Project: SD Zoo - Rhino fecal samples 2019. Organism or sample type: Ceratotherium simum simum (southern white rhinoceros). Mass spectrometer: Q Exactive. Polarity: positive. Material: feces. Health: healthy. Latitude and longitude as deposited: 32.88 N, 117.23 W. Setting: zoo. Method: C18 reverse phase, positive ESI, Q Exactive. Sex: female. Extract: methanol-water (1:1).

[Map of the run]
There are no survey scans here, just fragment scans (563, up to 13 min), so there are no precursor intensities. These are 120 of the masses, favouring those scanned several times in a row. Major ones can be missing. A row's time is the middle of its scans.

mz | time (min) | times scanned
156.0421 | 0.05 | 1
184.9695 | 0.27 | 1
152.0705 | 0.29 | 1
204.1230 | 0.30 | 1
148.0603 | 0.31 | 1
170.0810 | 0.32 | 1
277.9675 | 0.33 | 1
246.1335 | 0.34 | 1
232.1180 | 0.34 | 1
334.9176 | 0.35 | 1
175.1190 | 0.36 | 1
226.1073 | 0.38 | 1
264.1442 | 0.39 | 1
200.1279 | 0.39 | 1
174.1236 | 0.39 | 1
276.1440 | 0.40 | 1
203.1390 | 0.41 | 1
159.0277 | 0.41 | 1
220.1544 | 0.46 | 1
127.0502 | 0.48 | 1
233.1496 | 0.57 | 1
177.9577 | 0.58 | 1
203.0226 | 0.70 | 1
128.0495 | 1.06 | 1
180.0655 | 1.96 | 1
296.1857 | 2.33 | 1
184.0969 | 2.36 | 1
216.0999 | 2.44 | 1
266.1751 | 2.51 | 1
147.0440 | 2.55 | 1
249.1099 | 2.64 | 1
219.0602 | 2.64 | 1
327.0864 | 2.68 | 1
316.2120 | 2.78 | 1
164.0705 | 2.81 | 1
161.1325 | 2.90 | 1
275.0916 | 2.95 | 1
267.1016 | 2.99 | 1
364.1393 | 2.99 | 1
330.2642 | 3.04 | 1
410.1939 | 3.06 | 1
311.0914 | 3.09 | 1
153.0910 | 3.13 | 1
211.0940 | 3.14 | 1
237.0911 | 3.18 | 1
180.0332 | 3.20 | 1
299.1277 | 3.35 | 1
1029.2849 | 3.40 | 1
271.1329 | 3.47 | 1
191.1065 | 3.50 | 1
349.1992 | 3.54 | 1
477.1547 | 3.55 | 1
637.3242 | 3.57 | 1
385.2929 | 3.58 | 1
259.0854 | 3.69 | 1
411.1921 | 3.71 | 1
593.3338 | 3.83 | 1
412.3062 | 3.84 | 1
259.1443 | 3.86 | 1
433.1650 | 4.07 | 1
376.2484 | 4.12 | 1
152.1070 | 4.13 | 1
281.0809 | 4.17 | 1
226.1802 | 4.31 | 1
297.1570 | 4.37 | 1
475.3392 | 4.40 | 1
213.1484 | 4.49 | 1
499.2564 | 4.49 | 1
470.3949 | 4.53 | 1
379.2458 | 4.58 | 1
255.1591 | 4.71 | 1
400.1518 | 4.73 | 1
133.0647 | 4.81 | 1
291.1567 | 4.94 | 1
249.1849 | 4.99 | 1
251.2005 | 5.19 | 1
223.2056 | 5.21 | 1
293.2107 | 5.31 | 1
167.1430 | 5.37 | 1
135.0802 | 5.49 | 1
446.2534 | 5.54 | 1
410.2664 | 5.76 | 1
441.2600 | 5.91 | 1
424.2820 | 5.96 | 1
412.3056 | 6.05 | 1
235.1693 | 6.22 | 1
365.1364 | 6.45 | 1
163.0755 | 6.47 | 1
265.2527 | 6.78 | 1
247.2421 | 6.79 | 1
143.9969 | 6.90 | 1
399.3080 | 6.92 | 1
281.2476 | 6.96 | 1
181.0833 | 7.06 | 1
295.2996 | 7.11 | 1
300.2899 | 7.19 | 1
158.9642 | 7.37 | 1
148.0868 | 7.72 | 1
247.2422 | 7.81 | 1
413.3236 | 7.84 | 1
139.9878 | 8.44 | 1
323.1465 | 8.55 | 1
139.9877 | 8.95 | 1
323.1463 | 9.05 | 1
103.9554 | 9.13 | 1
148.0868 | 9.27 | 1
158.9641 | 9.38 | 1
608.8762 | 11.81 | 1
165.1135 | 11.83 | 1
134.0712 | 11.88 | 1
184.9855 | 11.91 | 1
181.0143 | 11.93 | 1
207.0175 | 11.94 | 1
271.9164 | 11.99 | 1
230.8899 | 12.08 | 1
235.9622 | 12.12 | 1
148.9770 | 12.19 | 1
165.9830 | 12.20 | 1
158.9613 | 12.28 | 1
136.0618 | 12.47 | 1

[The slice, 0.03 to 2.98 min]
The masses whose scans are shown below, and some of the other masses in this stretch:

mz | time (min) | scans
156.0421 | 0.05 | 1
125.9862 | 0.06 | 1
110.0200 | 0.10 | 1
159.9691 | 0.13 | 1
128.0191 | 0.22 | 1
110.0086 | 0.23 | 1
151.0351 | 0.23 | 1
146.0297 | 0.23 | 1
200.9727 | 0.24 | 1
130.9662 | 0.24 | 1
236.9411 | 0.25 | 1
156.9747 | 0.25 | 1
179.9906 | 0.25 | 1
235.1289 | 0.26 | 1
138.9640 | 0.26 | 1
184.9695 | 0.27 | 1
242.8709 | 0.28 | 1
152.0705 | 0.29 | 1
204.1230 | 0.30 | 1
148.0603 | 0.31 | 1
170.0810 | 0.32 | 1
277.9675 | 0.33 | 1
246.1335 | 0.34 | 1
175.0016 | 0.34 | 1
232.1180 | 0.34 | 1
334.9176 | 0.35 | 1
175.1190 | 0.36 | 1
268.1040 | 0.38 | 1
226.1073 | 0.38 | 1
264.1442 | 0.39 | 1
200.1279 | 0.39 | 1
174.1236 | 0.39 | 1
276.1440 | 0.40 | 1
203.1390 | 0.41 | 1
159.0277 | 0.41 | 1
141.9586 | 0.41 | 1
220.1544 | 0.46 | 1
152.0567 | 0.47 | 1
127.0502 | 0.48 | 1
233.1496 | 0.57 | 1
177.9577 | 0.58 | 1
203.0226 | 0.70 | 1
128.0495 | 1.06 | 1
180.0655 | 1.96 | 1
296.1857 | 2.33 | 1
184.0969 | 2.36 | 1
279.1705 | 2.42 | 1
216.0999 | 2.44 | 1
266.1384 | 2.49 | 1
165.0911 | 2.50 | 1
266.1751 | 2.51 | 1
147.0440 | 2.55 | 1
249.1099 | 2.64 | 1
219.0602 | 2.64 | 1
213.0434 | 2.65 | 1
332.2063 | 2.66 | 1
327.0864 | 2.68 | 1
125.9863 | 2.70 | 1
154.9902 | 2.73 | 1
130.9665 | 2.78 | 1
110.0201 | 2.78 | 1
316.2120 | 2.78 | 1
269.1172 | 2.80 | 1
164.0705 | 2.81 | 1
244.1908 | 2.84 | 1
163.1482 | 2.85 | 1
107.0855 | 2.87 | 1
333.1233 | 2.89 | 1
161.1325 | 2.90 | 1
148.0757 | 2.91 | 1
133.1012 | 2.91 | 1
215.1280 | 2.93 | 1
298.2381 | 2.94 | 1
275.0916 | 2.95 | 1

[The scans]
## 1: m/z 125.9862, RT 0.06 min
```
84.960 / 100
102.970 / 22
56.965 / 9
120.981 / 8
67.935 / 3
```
Probably not a sample metabolite as such: calcium adduct ion, CaC3H4NO2+.

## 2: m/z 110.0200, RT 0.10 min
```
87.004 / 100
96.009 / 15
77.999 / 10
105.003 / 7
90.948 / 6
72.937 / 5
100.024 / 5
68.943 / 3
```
Reads as inorganic or metal-containing ion.

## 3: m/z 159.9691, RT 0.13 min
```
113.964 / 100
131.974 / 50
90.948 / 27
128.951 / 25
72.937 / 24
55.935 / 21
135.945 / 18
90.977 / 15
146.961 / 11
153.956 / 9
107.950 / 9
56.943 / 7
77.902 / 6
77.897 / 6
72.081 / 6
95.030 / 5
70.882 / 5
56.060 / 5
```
Reads as inorganic or metal-containing ion.

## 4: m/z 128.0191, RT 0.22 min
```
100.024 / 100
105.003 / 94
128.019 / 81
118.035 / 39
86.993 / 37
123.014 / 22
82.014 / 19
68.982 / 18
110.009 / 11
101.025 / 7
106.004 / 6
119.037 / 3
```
Probably not a sample metabolite as such: magnesium adduct ion, MgC3H6NO3+.

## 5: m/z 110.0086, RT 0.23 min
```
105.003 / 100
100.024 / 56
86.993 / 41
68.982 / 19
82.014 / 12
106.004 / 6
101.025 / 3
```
Probably not a sample metabolite as such: magnesium adduct ion, MgC3H4NO2+.

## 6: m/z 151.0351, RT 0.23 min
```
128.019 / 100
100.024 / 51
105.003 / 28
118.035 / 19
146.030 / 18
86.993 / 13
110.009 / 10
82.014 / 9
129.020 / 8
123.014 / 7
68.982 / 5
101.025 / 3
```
Probably not a sample metabolite as such: magnesium adduct ion, MgC5H7N2O2+.

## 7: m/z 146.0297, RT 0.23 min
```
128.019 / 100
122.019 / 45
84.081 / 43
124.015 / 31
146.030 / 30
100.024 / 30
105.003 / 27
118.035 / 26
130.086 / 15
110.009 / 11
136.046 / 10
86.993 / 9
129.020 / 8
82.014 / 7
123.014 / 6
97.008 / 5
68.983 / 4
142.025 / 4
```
Probably not a sample metabolite as such: magnesium adduct ion, MgC3H8NO4+.

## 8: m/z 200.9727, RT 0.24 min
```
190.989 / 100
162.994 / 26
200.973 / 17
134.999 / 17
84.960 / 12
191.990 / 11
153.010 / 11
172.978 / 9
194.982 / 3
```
Probably not a sample metabolite as such: magnesium adduct ion, MgC8H3NO2S+.

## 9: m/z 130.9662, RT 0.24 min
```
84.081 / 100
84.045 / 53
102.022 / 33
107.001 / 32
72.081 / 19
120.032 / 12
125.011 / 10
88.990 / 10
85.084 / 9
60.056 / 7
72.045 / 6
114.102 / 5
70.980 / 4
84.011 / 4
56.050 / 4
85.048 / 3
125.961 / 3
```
Probably not a sample metabolite as such: iron adduct ion, FeC2H5NO2+. A better scan would help confirm this.

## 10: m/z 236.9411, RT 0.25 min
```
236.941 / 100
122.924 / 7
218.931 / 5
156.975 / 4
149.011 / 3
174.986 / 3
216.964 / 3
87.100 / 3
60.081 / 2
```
Reads as inorganic or metal-containing ion.

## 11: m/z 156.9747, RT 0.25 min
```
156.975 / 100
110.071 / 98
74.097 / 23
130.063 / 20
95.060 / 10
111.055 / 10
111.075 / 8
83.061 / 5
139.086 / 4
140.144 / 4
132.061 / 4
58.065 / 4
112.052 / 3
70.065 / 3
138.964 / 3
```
Not annotated.

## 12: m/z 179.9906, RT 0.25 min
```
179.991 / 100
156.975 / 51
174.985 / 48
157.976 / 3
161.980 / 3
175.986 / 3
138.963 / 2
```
Reads as inorganic or metal-containing ion.

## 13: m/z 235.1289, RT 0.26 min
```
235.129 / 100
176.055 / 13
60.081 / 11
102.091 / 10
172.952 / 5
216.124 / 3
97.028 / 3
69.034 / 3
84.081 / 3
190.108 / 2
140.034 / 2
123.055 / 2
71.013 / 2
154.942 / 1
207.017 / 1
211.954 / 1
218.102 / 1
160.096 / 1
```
Best ion formula, uncertain: C9H19N2O5+. Another ion of the same compound would help confirm this.
Peak formulas, by exact mass:
  235.129 C9H19N2O5+ precursor
  218.102 C9H16NO5+ (loss of NH3)
  190.108 C8H16NO4+ (loss of CH3NO)
  176.055 C6H10NO5+ (loss of C3H9N)
  160.096 C7H14NO3+ (loss of C2H5NO2)
  140.034 C6H6NO3+
  123.055 C6H7N2O+
  102.091 C5H12NO+ (loss of C4H7NO4)
  97.028 C5H5O2+
  84.081 C5H10N+ (loss of C4H9NO5)
  71.013 C3H3O2+ (loss of C6H16N2O3)
  69.034 C4H5O+ (loss of C5H14N2O4)
  60.081 C3H10N+ (loss of C6H9NO5)

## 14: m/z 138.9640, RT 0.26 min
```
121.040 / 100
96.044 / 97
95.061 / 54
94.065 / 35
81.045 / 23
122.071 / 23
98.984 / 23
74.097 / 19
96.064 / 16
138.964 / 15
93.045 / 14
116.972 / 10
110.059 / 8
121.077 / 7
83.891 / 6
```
No confident match or formula.

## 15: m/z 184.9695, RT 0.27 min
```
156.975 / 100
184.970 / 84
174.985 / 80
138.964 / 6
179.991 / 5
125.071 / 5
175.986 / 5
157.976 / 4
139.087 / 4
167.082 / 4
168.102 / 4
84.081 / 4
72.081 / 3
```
Reads as inorganic or metal-containing ion. A better scan would help confirm this.

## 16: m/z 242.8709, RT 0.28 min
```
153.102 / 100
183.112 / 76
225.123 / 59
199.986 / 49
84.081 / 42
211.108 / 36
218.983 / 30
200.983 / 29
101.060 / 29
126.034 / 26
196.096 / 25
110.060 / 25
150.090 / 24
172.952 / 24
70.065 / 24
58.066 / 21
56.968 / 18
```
No confident match or formula.

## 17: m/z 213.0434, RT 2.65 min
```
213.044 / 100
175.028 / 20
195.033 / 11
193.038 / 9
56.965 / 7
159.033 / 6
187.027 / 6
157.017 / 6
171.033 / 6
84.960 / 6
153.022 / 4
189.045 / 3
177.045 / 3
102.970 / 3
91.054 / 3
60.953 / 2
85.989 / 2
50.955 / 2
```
Probably not a sample metabolite as such: calcium adduct ion, CaC8H13O4+.

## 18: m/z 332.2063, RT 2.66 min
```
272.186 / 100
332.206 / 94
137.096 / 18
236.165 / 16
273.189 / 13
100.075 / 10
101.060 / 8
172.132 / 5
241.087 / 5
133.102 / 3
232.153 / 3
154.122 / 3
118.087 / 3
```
Likely formula C16H29NO6 ([M+H]+, ion C16H30NO6+).
Peak formulas, by exact mass:
  332.206 C16H30NO6+ precursor
  272.186 C14H26NO4+ (loss of C2H4O2)
  236.165 C14H22NO2+
  137.096 C9H13O+ (loss of C7H17NO5)
  101.060 C5H9O2+
  100.075 C5H10NO+

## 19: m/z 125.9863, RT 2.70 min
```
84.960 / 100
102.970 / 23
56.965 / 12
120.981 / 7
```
Probably not a sample metabolite as such: calcium adduct ion, CaC3H4NO2+.

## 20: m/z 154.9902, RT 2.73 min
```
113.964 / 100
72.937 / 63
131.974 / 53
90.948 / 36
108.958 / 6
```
Reads as inorganic or metal-containing ion.

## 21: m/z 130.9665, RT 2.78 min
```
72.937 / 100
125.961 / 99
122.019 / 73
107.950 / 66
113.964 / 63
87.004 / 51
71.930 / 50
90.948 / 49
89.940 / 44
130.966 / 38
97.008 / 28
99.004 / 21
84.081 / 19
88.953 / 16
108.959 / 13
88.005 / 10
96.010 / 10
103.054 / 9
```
Probably not a sample metabolite as such: iron adduct ion, FeC2H5NO2+.

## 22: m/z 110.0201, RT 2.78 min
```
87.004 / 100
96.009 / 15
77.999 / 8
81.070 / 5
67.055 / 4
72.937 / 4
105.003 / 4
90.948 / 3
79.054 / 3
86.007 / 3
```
Reads as inorganic or metal-containing ion. A better scan would help confirm this.

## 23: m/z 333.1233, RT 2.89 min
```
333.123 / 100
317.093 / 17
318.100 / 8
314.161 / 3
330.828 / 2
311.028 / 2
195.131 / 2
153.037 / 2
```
Ion formula C20H17N2O3+; adduct and structure open. A better scan would help confirm this.
Possible structures for C20H16N2O3 [M+H]+ (probability):
  2-[6-(3,4-dimethoxyphenyl)-2-pyridinyl]-1,3-benzoxazole, COc1ccc(-c2cccc(-c3nc4ccccc4o3)n2)cc1OC: 10%
  2-[2-(3,4-dimethoxyphenyl)-3-pyridinyl]-1,3-benzoxazole, COc1ccc(-c2ncccc2-c2nc3ccccc3o2)cc1OC: 6%
  CN(C)c1ccc2cc(-c3ccc(N4C(=O)C=CC4=O)cc3)oc2c1: 5%
  COc1ccc(-n2cc3c(=O)nccc-3c3ccccc32)cc1OC: 5%
  something else: 74%
Peak formulas, by exact mass:
  333.123 C20H17N2O3+ precursor
  318.100 C19H14N2O3+•
  317.093 C19H13N2O3+ (loss of CH4)

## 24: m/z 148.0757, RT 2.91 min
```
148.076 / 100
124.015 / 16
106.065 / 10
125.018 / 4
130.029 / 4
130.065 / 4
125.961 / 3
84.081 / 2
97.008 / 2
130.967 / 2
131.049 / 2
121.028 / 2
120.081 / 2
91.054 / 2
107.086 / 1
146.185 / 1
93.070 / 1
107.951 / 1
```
Ion formula C9H10NO+; adduct and structure open.

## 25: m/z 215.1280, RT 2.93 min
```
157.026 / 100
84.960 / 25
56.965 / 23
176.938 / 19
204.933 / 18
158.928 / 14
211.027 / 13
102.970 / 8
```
Best ion formula, uncertain: C11H19O4+. Another ion of the same compound would help confirm this. Much of the strong signal is not assigned to this ion.

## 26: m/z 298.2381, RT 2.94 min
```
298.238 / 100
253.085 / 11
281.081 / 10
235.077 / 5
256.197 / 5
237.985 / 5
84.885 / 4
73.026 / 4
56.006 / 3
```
Best ion formula, uncertain: C17H32NO3+. A better scan would help confirm this.

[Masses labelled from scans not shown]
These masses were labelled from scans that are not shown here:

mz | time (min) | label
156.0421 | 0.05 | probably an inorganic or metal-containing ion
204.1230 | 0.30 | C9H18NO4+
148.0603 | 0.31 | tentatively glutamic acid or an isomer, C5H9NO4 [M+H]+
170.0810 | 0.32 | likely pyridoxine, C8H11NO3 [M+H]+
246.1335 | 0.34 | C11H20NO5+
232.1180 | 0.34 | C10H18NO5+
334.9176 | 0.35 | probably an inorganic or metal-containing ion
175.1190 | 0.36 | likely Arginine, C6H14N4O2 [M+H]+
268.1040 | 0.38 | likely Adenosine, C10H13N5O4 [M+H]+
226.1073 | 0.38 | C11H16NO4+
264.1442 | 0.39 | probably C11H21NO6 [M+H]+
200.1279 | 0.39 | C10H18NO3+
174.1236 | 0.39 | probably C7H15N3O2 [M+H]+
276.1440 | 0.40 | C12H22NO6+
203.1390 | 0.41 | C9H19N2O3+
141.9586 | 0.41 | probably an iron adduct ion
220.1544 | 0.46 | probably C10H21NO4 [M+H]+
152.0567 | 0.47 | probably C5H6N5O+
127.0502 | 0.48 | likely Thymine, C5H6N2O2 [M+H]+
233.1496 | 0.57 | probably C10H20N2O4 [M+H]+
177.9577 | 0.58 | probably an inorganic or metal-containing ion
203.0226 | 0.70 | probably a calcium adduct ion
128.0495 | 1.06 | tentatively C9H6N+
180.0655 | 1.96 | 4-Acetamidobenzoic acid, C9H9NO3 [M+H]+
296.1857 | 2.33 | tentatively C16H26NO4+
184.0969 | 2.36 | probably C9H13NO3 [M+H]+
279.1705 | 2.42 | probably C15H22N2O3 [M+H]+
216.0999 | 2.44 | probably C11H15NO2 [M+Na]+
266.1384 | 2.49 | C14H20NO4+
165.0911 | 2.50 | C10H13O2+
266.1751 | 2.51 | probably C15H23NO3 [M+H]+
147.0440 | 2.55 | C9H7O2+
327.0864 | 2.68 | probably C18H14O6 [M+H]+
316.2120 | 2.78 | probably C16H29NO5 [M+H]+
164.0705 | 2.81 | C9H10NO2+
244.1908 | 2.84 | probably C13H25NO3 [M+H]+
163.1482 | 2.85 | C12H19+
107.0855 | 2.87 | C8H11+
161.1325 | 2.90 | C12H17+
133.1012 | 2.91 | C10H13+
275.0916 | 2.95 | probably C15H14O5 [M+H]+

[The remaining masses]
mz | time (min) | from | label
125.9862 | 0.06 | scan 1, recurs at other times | probably a calcium adduct ion (perhaps background, or a peak's tail)
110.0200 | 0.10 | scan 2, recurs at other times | probably an inorganic or metal-containing ion (perhaps background, or a peak's tail)
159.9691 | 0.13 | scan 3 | probably an inorganic or metal-containing ion
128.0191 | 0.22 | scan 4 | probably a magnesium adduct ion
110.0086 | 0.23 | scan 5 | probably a magnesium adduct ion
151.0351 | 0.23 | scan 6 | probably a magnesium adduct ion
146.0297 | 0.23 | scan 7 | probably a magnesium adduct ion
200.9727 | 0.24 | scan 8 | probably a magnesium adduct ion
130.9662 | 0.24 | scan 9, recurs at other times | probably an iron adduct ion (perhaps background, or a peak's tail)
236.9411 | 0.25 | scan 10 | probably an inorganic or metal-containing ion
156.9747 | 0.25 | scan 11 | unknown
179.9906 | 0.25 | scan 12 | probably an inorganic or metal-containing ion
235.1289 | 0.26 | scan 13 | tentatively C9H19N2O5+
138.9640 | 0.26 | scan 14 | unknown
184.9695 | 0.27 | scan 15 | probably an inorganic or metal-containing ion
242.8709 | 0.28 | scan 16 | unknown
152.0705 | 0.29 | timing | probably [M+H-H2O]+ of the molecule that gives 170.0810 (likely pyridoxine)
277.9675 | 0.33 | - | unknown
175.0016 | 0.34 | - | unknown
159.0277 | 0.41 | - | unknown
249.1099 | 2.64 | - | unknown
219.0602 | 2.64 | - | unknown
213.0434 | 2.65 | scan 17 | probably a calcium adduct ion
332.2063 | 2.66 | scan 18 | probably C16H29NO6 [M+H]+
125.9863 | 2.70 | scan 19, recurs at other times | probably a calcium adduct ion (perhaps background, or a peak's tail)
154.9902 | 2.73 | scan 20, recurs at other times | probably an inorganic or metal-containing ion (perhaps background, or a peak's tail)
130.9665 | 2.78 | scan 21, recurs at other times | probably an iron adduct ion (perhaps background, or a peak's tail)
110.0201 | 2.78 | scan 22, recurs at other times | probably an inorganic or metal-containing ion (perhaps background, or a peak's tail)
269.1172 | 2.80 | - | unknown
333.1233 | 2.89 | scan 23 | probably C20H17N2O3+
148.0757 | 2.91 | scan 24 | probably C9H10NO+
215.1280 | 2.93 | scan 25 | tentatively C11H19O4+ (the spectrum may be mixed)
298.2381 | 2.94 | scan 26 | tentatively C17H32NO3+

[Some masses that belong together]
- At 0.32 min, 2 masses probably come from one molecule, likely pyridoxine (C8H11NO3): 170.0810 [M+H]+ and 152.0705 [M+H-H2O]+.